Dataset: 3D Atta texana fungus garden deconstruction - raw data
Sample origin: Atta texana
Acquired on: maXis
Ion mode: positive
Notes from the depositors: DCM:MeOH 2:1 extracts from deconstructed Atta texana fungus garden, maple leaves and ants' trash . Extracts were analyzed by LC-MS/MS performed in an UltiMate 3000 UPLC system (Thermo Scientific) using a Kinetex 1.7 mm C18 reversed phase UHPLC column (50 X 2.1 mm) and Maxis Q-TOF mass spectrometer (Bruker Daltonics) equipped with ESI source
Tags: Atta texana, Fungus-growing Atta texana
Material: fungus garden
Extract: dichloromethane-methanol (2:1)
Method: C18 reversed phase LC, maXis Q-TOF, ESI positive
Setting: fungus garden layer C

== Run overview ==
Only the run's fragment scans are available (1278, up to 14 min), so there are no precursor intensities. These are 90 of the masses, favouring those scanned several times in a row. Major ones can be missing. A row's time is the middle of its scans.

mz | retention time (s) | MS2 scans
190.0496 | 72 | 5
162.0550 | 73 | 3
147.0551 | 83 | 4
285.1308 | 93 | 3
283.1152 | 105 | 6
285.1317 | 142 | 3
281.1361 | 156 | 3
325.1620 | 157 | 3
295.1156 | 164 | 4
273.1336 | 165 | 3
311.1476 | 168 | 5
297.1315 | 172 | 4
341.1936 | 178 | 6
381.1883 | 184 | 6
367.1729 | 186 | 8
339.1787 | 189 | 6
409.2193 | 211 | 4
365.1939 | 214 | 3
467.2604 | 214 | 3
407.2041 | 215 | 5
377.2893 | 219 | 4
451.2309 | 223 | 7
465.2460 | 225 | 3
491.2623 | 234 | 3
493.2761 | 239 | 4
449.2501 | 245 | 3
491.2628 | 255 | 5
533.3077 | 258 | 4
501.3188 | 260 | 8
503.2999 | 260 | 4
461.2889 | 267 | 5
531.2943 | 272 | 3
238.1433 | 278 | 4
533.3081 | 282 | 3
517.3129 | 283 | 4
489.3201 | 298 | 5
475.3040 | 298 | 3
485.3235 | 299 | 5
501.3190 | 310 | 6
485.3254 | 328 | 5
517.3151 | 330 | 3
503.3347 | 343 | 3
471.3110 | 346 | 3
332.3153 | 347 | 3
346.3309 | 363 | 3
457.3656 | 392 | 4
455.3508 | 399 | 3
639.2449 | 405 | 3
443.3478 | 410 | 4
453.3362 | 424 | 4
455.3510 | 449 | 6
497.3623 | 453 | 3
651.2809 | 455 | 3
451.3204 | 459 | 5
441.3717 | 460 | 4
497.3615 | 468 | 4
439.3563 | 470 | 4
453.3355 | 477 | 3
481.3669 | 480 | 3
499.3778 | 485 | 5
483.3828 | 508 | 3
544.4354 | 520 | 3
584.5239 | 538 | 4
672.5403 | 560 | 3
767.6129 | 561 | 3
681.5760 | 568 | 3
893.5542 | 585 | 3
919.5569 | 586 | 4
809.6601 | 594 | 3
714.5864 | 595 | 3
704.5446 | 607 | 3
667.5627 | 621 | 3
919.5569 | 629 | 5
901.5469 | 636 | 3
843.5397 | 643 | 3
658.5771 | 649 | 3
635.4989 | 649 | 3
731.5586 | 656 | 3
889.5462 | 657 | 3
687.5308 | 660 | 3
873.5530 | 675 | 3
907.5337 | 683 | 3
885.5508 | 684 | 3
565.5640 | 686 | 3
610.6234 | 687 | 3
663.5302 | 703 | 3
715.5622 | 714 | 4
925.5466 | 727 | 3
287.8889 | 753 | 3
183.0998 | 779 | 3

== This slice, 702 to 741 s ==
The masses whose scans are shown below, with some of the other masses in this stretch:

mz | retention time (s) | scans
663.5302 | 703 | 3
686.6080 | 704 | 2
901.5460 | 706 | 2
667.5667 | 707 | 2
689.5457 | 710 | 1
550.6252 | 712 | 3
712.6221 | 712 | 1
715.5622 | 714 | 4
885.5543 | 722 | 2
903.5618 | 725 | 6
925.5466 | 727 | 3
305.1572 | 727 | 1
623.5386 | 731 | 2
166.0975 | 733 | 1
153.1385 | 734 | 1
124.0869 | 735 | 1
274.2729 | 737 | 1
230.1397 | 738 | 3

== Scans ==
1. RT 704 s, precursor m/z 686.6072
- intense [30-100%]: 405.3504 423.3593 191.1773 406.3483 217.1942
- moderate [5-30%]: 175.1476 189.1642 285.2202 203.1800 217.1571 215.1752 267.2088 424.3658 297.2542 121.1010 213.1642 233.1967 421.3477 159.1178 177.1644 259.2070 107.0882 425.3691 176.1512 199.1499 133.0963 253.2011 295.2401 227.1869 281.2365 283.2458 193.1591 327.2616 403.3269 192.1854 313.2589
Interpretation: Tentative composition C44H80NO4+. Some main peaks are unassigned, so the spectrum may be mixed.

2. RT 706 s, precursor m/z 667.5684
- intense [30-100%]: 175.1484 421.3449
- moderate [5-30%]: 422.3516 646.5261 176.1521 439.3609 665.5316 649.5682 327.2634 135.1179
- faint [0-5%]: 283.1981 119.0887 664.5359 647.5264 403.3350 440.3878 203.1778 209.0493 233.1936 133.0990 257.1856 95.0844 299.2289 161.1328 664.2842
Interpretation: The ion is C44H75O4+. This scan alone may not settle the call. (p = 0.91).
Assigned peaks:
421.3449 C30H45O+
175.1484 C13H19+

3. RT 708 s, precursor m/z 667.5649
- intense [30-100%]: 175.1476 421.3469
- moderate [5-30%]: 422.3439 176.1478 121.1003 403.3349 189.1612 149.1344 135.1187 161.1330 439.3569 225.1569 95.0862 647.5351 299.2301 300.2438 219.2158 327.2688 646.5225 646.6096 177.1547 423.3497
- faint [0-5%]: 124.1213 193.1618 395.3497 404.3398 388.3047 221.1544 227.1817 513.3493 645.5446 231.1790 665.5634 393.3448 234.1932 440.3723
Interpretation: The ion is C44H75O4+. (p = 0.93).
Assigned peaks:
439.3569 C30H47O2+
421.3469 C30H45O+
395.3497 C25H47O3+
327.2688 C23H35O+
221.1544 C14H21O2+
175.1476 C13H19+
161.1330 C12H17+
95.0862 C7H11+

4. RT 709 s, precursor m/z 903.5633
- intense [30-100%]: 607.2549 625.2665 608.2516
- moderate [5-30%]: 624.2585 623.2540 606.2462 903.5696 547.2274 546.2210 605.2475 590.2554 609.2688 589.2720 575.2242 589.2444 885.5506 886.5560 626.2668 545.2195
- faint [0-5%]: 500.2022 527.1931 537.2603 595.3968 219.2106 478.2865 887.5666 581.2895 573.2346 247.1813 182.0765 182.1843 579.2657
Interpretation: Reads as siloxane background ion. This scan alone may not settle the call. (p = 0.93)

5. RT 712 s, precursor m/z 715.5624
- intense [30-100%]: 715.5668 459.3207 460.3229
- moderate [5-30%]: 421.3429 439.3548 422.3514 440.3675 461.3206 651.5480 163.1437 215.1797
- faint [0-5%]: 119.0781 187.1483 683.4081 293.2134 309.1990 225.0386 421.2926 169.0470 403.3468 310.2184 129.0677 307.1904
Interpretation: Tentative composition C46H76NaO4+. Another ion of the same compound would help confirm this. (p = 0.62).
Assigned peaks:
715.5668 precursor
651.5480 C45H72NaO+ loss of CH2O2 + H2O
459.3207 C30H44NaO2+
422.3514 C28H47NaO+•
421.3429 C28H46NaO+
307.1904 C18H27O4+
215.1797 C16H23+
187.1483 C14H19+
169.0470 C6H10NaO4+

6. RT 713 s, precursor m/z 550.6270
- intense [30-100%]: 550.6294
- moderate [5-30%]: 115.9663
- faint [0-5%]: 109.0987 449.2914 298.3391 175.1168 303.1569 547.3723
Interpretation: Tentative composition C38H80N+.

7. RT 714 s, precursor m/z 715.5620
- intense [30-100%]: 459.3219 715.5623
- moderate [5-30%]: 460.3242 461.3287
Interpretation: Tentative composition C46H76NaO4+. Another ion of the same compound would help confirm this. (p = 0.71).
Assigned peaks:
715.5623 precursor
459.3219 C30H44NaO2+

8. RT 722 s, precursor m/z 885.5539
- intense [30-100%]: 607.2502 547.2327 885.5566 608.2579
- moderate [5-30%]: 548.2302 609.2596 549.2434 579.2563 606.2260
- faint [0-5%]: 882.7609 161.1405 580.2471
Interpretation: Tentative composition C55H73N4O6+. This scan alone may not settle the call.

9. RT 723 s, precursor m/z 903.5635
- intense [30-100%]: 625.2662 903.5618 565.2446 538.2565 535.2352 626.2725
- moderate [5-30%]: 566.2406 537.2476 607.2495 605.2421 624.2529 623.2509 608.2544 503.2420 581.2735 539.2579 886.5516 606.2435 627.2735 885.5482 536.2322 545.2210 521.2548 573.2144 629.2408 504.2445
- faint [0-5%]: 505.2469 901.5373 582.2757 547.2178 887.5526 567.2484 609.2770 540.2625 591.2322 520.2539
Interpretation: Tentative composition C55H75N4O7+. (p = 0.60).
Assigned peaks:
903.5618 precursor
885.5482 C55H73N4O6+ loss of H2O
625.2662 C35H37N4O7+
623.2509 C35H35N4O7+
608.2544 C36H36N2O7+•
605.2421 C35H33N4O6+
581.2735 C34H37N4O5+
566.2406 C34H34N2O6+•
565.2446 C33H33N4O5+
537.2476 C32H33N4O4+
535.2352 C32H31N4O4+
Chance of each structure for C55H74N4O7 [M+H]+:
0.07 C=Cc1c(C)c2cc3nc(c4c5nc(cc6[nH]c(cc1[nH]2)c(C)c6CC)C(C)=C5C(=O)OC4(O)C(=O)OC)C(CCC(=O)OCC=C(C)CCCC(C)CCCC(C)CCCC(C)C)C3C
0.05 CCC1=C(C)C2=NC1=CC1=C(C)C3=C(O)C(O)(C(=O)OC)C(=C4NC(=CC5=NC(=C2)C(C(C)=O)=C5C)C(C)C4CCC(=O)OCC=C(C)CCCC(C)CCCC(C)CCCC(C)C)C3=N1
0.88 not listed

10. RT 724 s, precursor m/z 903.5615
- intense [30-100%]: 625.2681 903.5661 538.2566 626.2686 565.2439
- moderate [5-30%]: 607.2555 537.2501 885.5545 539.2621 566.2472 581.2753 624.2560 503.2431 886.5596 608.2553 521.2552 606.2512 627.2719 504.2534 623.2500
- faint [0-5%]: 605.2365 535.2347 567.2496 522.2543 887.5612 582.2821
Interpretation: Tentative composition C55H75N4O7+. The call may need more than this one scan. (p = 0.64).
Assigned peaks:
903.5661 precursor
886.5596 C55H74N4O6+•
885.5545 C55H73N4O6+ loss of H2O
625.2681 C35H37N4O7+
624.2560 C35H36N4O7+•
623.2500 C35H35N4O7+
607.2555 C35H35N4O6+
606.2512 C37H36NO7+
605.2365 C35H33N4O6+
581.2753 C34H37N4O5+
565.2439 C33H33N4O5+
537.2501 C32H33N4O4+
535.2347 C32H31N4O4+
504.2534 C34H34NO3+
Chance of each structure for C55H74N4O7 [M+H]+:
0.10 C=Cc1c(C)c2cc3nc(c4c5nc(cc6[nH]c(cc1[nH]2)c(C)c6CC)C(C)=C5C(=O)OC4(O)C(=O)OC)C(CCC(=O)OCC=C(C)CCCC(C)CCCC(C)CCCC(C)C)C3C
0.90 not listed

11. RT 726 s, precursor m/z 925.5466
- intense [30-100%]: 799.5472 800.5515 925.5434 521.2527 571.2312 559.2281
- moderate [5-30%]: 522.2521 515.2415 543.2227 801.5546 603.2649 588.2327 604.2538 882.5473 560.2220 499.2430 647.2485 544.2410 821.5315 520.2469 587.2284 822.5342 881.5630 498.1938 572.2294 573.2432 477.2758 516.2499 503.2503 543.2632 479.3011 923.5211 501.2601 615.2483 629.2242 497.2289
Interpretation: Tentative composition C55H74N4NaO7+. This scan alone may not settle the call. (p = 0.77).
Assigned peaks:
925.5434 precursor
800.5515 C54H71N3NaO+
629.2242 C36H34N2NaO7+
588.2327 C35H35NNaO6+
560.2220 C28H33N4NaO7+•

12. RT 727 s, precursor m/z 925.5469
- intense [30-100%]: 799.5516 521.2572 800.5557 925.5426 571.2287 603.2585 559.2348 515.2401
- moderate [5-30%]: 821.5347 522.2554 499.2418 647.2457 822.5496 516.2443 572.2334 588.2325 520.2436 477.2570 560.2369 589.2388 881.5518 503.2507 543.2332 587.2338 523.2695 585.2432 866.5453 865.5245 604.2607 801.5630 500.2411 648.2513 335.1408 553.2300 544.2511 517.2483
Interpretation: [M+Na]+ of C55H74N4O7; a weak lead is C=Cc1c(C)c2cc3nc(c4c5nc(cc6[nH]c(cc1[nH]2)c(C)c6CC)C(C)=C5C(=O)OC4(O)C(=O)OC)C(CCC(=O)OCC=C(C)CCCC(C)CCCC(C)CCCC(C)C)C3C or something close to it. (p = 0.70).
Assigned peaks:
925.5426 precursor
881.5518 C54H74N4NaO5+ loss of CO2
866.5453 C54H73N3NaO5+ loss of CHNO2
822.5496 C53H73N3NaO3+
647.2457 C35H36N4NaO7+
589.2388 C33H34N4NaO5+
588.2325 C35H35NNaO6+
559.2348 C34H31N4O4+
543.2332 C31H36NaO7+
335.1408 C23H20NaO+

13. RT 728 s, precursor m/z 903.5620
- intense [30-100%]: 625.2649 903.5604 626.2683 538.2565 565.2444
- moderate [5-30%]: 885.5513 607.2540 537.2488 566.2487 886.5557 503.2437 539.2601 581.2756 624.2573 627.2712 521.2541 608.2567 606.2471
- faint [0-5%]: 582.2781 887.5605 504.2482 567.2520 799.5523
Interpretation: Tentative composition C55H75N4O7+. The call may need more than this one scan. (p = 0.67).
Assigned peaks:
903.5604 precursor
886.5557 C55H74N4O6+•
885.5513 C55H73N4O6+ loss of H2O
625.2649 C35H37N4O7+
607.2540 C35H35N4O6+
606.2471 C37H36NO7+
581.2756 C34H37N4O5+
565.2444 C33H33N4O5+
537.2488 C32H33N4O4+
Chance of each structure for C55H74N4O7 [M+H]+:
0.11 C=Cc1c(C)c2cc3nc(c4c5nc(cc6[nH]c(cc1[nH]2)c(C)c6CC)C(C)=C5C(=O)OC4(O)C(=O)OC)C(CCC(=O)OCC=C(C)CCCC(C)CCCC(C)CCCC(C)C)C3C
0.89 not listed

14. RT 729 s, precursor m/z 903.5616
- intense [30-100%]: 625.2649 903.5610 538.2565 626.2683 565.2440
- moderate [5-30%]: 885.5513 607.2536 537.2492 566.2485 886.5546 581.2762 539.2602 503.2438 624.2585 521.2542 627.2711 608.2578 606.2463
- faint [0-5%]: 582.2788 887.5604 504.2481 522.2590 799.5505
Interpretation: [M+H]+ of C55H74N4O7; a weak lead is C=Cc1c(C)c2cc3nc(c4c5nc(cc6[nH]c(cc1[nH]2)c(C)c6CC)C(C)=C5C(=O)OC4(O)C(=O)OC)C(CCC(=O)OCC=C(C)CCCC(C)CCCC(C)CCCC(C)C)C3C or something close to it. This scan alone may not settle the call. (p = 0.57).
Assigned peaks:
903.5610 precursor
885.5513 C55H73N4O6+ loss of H2O
625.2649 C35H37N4O7+
607.2536 C35H35N4O6+
606.2463 C37H36NO7+
581.2762 C34H37N4O5+
565.2440 C33H33N4O5+
537.2492 C32H33N4O4+

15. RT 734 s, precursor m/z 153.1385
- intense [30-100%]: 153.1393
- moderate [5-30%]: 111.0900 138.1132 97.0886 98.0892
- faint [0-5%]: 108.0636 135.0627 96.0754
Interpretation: Tentative composition C9H17N2+.

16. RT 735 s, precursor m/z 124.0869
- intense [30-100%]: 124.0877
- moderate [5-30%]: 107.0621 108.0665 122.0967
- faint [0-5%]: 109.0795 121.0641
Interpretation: Tentative composition C6H10N3+. Possibly formed in the source.

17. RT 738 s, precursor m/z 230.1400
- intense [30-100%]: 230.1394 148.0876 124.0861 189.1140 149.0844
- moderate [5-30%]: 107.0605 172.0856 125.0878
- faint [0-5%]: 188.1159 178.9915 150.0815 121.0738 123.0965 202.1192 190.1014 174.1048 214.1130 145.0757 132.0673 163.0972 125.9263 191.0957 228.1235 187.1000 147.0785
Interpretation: The ion is C12H16N5+. This scan alone may not settle the call. (p = 0.98).
Assigned peaks:
230.1394 precursor
189.1140 C10H13N4+ loss of C2H3N
163.0972 C8H11N4+ loss of C4H5N
148.0876 C8H10N3+ loss of C4H6N2
145.0757 C9H9N2+ loss of C3H7N3
124.0861 C6H10N3+
107.0605 C6H7N2+

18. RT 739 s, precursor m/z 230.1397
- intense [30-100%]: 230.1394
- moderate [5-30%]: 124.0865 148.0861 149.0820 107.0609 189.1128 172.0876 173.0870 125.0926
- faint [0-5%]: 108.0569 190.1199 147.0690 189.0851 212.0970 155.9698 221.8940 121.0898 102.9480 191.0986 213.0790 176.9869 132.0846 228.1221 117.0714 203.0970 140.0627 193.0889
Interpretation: The ion is C12H16N5+. (p = 1.00).
Assigned peaks:
230.1394 precursor
189.1128 C10H13N4+ loss of C2H3N
172.0876 C10H10N3+ loss of C2H6N2
149.0820 C7H9N4+ loss of C5H7N
148.0861 C8H10N3+ loss of C4H6N2
124.0865 C6H10N3+
107.0609 C6H7N2+

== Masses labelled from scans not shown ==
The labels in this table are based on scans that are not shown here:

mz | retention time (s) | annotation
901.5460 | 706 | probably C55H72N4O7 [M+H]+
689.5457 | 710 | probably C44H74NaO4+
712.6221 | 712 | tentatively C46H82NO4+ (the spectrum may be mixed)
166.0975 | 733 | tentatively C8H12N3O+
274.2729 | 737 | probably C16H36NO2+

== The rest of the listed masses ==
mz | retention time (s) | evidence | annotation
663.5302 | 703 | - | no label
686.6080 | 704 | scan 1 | tentatively C44H80NO4+ (the spectrum may be mixed)
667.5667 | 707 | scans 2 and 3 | probably C44H75O4+
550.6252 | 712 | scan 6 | tentatively C38H80N+
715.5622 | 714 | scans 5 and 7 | tentatively C46H76NaO4+
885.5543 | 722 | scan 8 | tentatively C55H73N4O6+
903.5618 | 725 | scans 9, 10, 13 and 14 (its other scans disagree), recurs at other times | tentatively C=Cc1c(C)c2cc3nc(c4c5nc(cc6[nH]c(cc1[nH]2)c(C)c6CC)C(C)=C5C(=O)OC4(O)C(=O)OC)C(CCC(=O)OCC=C(C)CCCC(C)CCCC(C)CCCC(C)C)C3C or an isomer, C55H74N4O7 [M+H]+ (perhaps background, or a peak's tail)
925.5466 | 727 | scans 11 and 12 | tentatively C=Cc1c(C)c2cc3nc(c4c5nc(cc6[nH]c(cc1[nH]2)c(C)c6CC)C(C)=C5C(=O)OC4(O)C(=O)OC)C(CCC(=O)OCC=C(C)CCCC(C)CCCC(C)CCCC(C)C)C3C or an isomer, C55H74N4O7 [M+Na]+
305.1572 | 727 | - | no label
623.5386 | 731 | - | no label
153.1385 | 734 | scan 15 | tentatively C9H17N2+
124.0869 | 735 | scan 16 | tentatively C6H10N3+
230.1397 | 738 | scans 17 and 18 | probably C12H16N5+